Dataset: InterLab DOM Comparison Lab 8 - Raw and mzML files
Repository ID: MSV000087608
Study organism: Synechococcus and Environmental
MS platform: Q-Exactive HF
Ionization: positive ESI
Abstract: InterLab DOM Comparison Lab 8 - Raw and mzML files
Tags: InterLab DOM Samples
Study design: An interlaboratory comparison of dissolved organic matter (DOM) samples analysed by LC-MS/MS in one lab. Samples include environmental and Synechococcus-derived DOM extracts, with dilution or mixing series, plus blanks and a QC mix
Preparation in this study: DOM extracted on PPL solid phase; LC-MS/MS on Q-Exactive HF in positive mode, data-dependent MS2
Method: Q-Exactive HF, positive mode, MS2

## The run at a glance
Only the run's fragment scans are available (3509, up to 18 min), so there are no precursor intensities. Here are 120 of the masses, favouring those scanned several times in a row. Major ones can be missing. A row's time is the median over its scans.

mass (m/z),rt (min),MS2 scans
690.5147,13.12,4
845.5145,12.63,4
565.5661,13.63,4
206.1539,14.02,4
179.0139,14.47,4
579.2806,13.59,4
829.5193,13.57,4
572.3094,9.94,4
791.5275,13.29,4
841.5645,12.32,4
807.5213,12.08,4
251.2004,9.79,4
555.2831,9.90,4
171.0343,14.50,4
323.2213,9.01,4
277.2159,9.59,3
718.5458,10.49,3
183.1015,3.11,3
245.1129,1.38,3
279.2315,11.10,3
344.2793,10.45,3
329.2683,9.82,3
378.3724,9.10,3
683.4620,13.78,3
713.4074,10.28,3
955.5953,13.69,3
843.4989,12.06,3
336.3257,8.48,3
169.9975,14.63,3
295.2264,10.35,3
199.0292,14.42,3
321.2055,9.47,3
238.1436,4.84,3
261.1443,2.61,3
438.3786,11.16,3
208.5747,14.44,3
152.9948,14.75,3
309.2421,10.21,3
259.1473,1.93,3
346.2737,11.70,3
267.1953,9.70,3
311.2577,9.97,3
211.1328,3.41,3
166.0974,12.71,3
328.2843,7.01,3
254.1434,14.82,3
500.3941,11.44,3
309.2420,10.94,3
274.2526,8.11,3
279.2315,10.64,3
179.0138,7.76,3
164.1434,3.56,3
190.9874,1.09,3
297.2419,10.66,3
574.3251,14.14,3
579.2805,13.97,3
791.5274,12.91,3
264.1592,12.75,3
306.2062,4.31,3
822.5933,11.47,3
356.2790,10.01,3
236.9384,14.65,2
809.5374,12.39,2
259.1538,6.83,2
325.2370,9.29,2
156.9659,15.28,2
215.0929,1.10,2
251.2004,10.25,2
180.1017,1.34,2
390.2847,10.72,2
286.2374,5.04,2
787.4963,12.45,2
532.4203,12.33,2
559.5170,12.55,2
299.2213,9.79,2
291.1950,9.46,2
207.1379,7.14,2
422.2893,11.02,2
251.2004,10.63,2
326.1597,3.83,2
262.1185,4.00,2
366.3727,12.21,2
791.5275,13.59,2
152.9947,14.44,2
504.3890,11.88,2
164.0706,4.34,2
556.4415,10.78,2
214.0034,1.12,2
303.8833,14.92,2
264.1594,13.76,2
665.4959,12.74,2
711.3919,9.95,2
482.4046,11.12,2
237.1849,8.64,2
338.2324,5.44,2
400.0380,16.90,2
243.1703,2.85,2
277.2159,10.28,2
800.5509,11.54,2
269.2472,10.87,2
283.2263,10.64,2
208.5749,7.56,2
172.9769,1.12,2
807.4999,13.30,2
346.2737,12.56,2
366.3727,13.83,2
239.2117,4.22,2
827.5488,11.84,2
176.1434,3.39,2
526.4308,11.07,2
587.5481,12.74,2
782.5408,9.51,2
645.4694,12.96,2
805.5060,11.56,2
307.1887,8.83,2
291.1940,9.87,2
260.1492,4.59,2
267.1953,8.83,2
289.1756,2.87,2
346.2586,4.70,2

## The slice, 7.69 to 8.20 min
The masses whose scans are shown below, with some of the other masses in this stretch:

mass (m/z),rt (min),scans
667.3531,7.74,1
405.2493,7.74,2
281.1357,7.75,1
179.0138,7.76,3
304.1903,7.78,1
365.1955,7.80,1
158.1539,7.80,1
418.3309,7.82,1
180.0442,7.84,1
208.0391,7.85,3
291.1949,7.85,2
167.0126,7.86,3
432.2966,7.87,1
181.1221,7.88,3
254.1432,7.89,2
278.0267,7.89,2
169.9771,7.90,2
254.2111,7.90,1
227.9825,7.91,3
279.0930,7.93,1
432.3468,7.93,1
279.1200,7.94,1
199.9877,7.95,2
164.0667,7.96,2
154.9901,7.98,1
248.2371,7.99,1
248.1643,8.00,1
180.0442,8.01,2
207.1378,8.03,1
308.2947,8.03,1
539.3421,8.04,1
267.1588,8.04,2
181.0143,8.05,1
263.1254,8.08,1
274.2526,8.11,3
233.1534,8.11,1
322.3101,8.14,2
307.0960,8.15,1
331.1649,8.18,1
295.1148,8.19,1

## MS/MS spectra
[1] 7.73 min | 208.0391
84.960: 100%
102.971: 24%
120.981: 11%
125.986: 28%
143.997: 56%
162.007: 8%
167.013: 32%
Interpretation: Probably not a sample metabolite as such: calcium adduct ion, CaC7H10N3O2+. (p = 0.60)

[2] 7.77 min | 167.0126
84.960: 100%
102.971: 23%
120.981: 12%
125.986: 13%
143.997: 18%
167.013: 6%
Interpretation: Reads as inorganic or metal-containing ion. (p = 0.80)

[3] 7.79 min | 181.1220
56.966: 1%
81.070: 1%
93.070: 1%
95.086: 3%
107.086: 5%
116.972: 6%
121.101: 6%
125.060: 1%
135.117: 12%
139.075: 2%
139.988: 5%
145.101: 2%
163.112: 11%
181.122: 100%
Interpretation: [M+H]+ of C11H16O2; probably Dihydroactinidiolide, CC1(C)CCCC2(C)OC(=O)C=C12 or a near isomer. (p = 0.76).
Ranked candidates for C11H16O2 [M+H]+:
  0.43 Dihydroactinidiolide, CC1(C)CCCC2(C)OC(=O)C=C12
  0.57 not listed
Peaks:
  81.070 C6H9+
  93.070 C7H9+ loss of C4H8O2
  95.086 C7H11+ loss of C4H6O2
  107.086 C8H11+ loss of C3H6O2
  121.101 C9H13+ loss of C2H4O2
  125.060 C7H9O2+ loss of C4H8
  135.117 C10H15+ loss of CH2O2
  139.075 C8H11O2+ loss of C3H6
  145.101 C11H13+ loss of 2 H2O
  163.112 C11H15O+ loss of H2O
  181.122 precursor

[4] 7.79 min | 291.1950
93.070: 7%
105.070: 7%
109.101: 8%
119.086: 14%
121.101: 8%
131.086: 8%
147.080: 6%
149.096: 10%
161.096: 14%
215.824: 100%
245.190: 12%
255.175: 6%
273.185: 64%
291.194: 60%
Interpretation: Composition C18H27O3+; not identified further. (p = 1.00).
Peaks:
  93.070 C7H9+
  105.070 C8H9+
  109.101 C8H13+
  119.086 C9H11+
  121.101 C9H13+
  131.086 C10H11+
  147.080 C10H11O+
  149.096 C10H13O+
  161.096 C11H13O+
  245.190 C17H25O+ loss of CH2O2
  255.175 C18H23O+ loss of 2 H2O
  273.185 C18H25O2+ loss of H2O
  291.194 precursor

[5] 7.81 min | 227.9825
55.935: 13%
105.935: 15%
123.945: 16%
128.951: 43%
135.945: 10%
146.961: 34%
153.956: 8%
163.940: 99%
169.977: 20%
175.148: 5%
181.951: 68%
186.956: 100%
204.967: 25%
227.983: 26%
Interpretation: Reads as inorganic or metal-containing ion. (p = 0.80)

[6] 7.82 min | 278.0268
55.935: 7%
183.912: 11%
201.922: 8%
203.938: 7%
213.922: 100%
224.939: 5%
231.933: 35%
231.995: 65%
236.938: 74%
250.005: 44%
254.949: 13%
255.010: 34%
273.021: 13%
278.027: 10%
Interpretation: Reads as inorganic or metal-containing ion. (p = 0.80)

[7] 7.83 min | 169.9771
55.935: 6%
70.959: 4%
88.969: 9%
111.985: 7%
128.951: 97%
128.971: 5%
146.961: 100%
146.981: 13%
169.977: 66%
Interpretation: Reads as inorganic or metal-containing ion. (p = 0.80)

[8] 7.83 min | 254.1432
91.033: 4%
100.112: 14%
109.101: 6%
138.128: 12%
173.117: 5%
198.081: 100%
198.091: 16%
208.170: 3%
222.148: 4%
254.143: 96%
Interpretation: Likely Irgarol, CSc1nc(NC2CC2)nc(NC(C)(C)C)n1 (C11H19N5S, [M+H]+). (p = 0.89). Likely class: Triazines.
Ranked candidates for C11H19N5S [M+H]+:
  0.89 Irgarol, CSc1nc(NC2CC2)nc(NC(C)(C)C)n1
  0.11 not listed
Peaks:
  100.112 C6H14N+
  109.101 C8H13+
  138.128 C9H16N+
  198.081 C7H12N5S+ loss of C4H8
  254.143 precursor

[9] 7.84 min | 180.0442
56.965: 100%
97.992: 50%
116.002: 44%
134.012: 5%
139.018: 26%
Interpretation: Probably not a sample metabolite as such: calcium adduct ion, CaC6H10N3O+. (p = 0.94)

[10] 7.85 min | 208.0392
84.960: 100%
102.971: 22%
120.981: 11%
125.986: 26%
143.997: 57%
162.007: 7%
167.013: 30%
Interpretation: Probably not a sample metabolite as such: calcium adduct ion, CaC7H10N3O2+. (p = 0.60)

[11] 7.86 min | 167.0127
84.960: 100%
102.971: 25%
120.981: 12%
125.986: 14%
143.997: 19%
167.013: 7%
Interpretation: Reads as inorganic or metal-containing ion. (p = 0.80)

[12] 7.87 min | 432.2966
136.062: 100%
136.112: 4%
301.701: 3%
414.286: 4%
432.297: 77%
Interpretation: C23H38N5O3+; most likely C23H37N5O3 as [M+H]+. No structure assigned. (p = 0.96). Likely class: Imidazopyrimidines.
Ranked candidates for C23H37N5O3 [M+H]+:
  0.14 O=C(O)CCCCCCCCCCCCCCCCC(=O)Nc1ncnc2nc[nH]c12 (in silico)
  0.04 9-(6-aminopurin-9-yl)-8-oxooctadecanoic acid, CCCCCCCCCC(C(=O)CCCCCCC(=O)O)n1cnc2c(N)ncnc21
  0.03 10-(6-aminopurin-9-yl)-8-oxooctadecanoic acid, CCCCCCCCC(CC(=O)CCCCCCC(=O)O)n1cnc2c(N)ncnc21
  0.79 not listed
Peaks:
  136.062 C5H6N5+
  432.297 precursor

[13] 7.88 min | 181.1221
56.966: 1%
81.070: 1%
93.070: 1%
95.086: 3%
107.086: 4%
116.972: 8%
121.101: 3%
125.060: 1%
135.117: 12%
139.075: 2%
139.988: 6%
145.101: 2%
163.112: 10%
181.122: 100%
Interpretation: [M+H]+ of C11H16O2; probably Dihydroactinidiolide, CC1(C)CCCC2(C)OC(=O)C=C12 or a near isomer. (p = 0.76).
Ranked candidates for C11H16O2 [M+H]+:
  0.43 Dihydroactinidiolide, CC1(C)CCCC2(C)OC(=O)C=C12
  0.57 not listed
Peaks:
  81.070 C6H9+
  93.070 C7H9+ loss of C4H8O2
  95.086 C7H11+ loss of C4H6O2
  107.086 C8H11+ loss of C3H6O2
  121.101 C9H13+ loss of C2H4O2
  125.060 C7H9O2+ loss of C4H8
  135.117 C10H15+ loss of CH2O2
  139.075 C8H11O2+ loss of C3H6
  145.101 C11H13+ loss of 2 H2O
  163.112 C11H15O+ loss of H2O
  181.122 precursor

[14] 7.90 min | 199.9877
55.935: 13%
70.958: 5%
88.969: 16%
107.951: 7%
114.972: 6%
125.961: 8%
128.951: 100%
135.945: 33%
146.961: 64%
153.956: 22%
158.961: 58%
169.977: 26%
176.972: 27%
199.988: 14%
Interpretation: Reads as inorganic or metal-containing ion. (p = 0.80)

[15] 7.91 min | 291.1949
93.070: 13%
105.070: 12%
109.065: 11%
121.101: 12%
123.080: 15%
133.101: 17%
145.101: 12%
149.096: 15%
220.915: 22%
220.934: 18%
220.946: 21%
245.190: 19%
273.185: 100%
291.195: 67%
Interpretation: Composition C18H27O3+; not identified further. (p = 1.00).
Peaks:
  93.070 C7H9+
  105.070 C8H9+
  109.065 C7H9O+
  121.101 C9H13+
  123.080 C8H11O+
  133.101 C10H13+
  145.101 C11H13+
  149.096 C10H13O+
  245.190 C17H25O+ loss of CH2O2
  273.185 C18H25O2+ loss of H2O
  291.195 precursor

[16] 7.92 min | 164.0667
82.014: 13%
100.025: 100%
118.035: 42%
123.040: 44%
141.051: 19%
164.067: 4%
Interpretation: Probably not a sample metabolite as such: magnesium adduct ion, MgC6H10N3O+. (p = 0.56)

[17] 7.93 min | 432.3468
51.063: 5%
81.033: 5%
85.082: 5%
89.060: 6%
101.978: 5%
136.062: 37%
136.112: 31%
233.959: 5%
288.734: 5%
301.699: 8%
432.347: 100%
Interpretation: Fragments with one fitting formula: 136.112 C9H14N+, 136.062 C5H6N5+, 89.060 C4H9O2+, 81.033 C5H5O+. Commonly read as 136.062 (protonated adenine), though other structures fit. No formula scored well. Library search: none.

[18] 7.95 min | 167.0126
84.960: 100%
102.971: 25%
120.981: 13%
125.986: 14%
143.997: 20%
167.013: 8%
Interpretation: Reads as inorganic or metal-containing ion. (p = 0.80)

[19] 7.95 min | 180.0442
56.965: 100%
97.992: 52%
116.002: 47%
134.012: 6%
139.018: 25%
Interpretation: Probably not a sample metabolite as such: calcium adduct ion, CaC6H10N3O+. (p = 0.94)

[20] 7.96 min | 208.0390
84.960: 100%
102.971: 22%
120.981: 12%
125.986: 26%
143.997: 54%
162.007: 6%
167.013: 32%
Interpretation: Probably not a sample metabolite as such: calcium adduct ion, CaC7H10N3O2+. (p = 0.60)

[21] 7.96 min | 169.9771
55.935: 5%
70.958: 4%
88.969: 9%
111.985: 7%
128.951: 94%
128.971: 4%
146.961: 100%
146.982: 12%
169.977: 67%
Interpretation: Reads as inorganic or metal-containing ion. (p = 0.80)

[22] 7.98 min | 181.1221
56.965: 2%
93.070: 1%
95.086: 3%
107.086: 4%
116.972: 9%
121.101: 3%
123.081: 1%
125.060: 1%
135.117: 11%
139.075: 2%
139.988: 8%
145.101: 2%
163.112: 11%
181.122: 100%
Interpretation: [M+H]+ of C11H16O2; probably Dihydroactinidiolide, CC1(C)CCCC2(C)OC(=O)C=C12 or a near isomer. (p = 0.76).
Ranked candidates for C11H16O2 [M+H]+:
  0.43 Dihydroactinidiolide, CC1(C)CCCC2(C)OC(=O)C=C12
  0.57 not listed
Peaks:
  93.070 C7H9+ loss of C4H8O2
  95.086 C7H11+ loss of C4H6O2
  107.086 C8H11+ loss of C3H6O2
  121.101 C9H13+ loss of C2H4O2
  123.081 C8H11O+ loss of C3H6O
  125.060 C7H9O2+ loss of C4H8
  135.117 C10H15+ loss of CH2O2
  139.075 C8H11O2+ loss of C3H6
  145.101 C11H13+ loss of 2 H2O
  163.112 C11H15O+ loss of H2O
  181.122 precursor

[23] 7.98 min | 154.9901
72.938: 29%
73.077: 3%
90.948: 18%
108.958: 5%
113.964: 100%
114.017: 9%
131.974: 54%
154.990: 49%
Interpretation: Reads as inorganic or metal-containing ion. (p = 0.80)

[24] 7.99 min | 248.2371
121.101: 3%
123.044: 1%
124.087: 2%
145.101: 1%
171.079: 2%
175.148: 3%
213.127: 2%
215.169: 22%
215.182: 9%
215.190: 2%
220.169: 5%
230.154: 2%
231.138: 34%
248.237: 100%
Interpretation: Fragments with one fitting formula: 121.101 C9H13+. No formula scored well. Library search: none.

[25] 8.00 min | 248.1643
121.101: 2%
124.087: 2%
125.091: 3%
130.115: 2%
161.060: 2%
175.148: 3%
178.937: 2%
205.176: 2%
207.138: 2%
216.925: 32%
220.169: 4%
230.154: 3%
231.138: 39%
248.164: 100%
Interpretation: Composition C15H22NO2+; not identified further. (p = 0.99).
Peaks:
  121.101 C9H13+
  161.060 C10H9O2+ loss of C5H13N
  175.148 C13H19+ loss of C2H3NO2
  207.138 C13H19O2+ loss of C2H3N
  220.169 C14H22NO+ loss of CO
  230.154 C15H20NO+ loss of H2O
  231.138 C15H19O2+ loss of NH3
  248.164 precursor

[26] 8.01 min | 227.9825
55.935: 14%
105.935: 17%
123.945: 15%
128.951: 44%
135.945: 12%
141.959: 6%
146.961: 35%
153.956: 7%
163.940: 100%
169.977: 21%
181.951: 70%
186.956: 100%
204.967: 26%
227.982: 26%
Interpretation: Reads as inorganic or metal-containing ion. (p = 0.80)

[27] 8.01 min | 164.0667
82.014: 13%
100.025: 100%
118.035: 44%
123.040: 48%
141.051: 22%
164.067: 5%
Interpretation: Probably not a sample metabolite as such: magnesium adduct ion, MgC6H10N3O+. (p = 0.56)

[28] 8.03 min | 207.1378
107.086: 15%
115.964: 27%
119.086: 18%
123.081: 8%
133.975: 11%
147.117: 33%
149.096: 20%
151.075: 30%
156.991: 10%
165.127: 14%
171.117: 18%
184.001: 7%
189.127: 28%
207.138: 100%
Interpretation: Composition C13H19O2+; not identified further. (p = 0.99).
Peaks:
  107.086 C8H11+
  119.086 C9H11+ loss of C4H8O2
  123.081 C8H11O+ loss of C5H8O
  147.117 C11H15+ loss of C2H4O2
  149.096 C10H13O+ loss of C3H6O
  151.075 C9H11O2+ loss of C4H8
  165.127 C11H17O+ loss of C2H2O
  171.117 C13H15+ loss of 2 H2O
  189.127 C13H17O+ loss of H2O
  207.138 precursor

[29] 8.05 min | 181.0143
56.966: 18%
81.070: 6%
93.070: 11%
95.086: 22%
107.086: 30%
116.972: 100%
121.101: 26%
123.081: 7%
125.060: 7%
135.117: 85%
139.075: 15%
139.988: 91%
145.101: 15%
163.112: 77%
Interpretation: Reads as inorganic or metal-containing ion. This scan alone may not settle the call. (p = 0.78)

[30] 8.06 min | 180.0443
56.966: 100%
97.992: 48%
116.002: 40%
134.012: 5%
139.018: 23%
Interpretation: Probably not a sample metabolite as such: calcium adduct ion, CaC6H10N3O+. (p = 0.94)

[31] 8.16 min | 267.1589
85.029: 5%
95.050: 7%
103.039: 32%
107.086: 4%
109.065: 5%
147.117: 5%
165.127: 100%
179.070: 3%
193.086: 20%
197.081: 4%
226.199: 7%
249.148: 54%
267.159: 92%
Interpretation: Composition C15H23O4+; not identified further. (p = 1.00).
Peaks:
  85.029 C4H5O2+
  95.050 C6H7O+
  103.039 C4H7O3+
  107.086 C8H11+
  109.065 C7H9O+
  147.117 C11H15+
  165.127 C11H17O+
  193.086 C11H13O3+ loss of C4H10O
  249.148 C15H21O3+ loss of H2O
  267.159 precursor

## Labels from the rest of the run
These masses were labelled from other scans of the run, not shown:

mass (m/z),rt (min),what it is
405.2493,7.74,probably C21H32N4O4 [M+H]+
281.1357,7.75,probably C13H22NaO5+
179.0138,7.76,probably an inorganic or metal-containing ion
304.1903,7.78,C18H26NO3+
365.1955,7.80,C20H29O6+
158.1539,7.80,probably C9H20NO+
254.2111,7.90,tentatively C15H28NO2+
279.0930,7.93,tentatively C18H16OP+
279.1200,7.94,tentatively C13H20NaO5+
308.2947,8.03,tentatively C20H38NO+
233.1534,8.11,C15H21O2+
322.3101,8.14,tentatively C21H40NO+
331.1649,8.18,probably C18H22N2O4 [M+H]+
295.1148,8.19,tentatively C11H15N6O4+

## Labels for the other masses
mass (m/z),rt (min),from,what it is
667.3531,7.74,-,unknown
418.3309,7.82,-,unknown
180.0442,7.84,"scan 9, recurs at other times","probably a calcium adduct ion (perhaps background, or a peak's tail)"
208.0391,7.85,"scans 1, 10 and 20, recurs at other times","probably a calcium adduct ion (perhaps background, or a peak's tail)"
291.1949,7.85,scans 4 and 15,C18H27O3+
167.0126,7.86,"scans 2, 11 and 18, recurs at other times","probably an inorganic or metal-containing ion (perhaps background, or a peak's tail)"
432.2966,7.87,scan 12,probably C23H37N5O3 [M+H]+
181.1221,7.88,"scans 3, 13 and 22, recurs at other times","likely Dihydroactinidiolide or an isomer, C11H16O2 [M+H]+ (perhaps background, or a peak's tail)"
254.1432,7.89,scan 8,"likely Irgarol, C11H19N5S [M+H]+"
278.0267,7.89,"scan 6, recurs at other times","probably an inorganic or metal-containing ion (perhaps background, or a peak's tail)"
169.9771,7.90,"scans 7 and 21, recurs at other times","probably an inorganic or metal-containing ion (perhaps background, or a peak's tail)"
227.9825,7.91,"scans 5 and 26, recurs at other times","probably an inorganic or metal-containing ion (perhaps background, or a peak's tail)"
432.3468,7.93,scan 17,unknown
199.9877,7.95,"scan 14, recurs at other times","probably an inorganic or metal-containing ion (perhaps background, or a peak's tail)"
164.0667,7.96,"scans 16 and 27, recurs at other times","probably a magnesium adduct ion (perhaps background, or a peak's tail)"
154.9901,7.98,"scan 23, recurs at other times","probably an inorganic or metal-containing ion (perhaps background, or a peak's tail)"
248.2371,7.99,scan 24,unknown
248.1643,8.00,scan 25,C15H22NO2+
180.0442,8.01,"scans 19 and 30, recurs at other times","probably a calcium adduct ion (perhaps background, or a peak's tail)"
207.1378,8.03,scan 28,C13H19O2+
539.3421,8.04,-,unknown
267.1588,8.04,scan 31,C15H23O4+
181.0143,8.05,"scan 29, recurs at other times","probably an inorganic or metal-containing ion (perhaps background, or a peak's tail)"
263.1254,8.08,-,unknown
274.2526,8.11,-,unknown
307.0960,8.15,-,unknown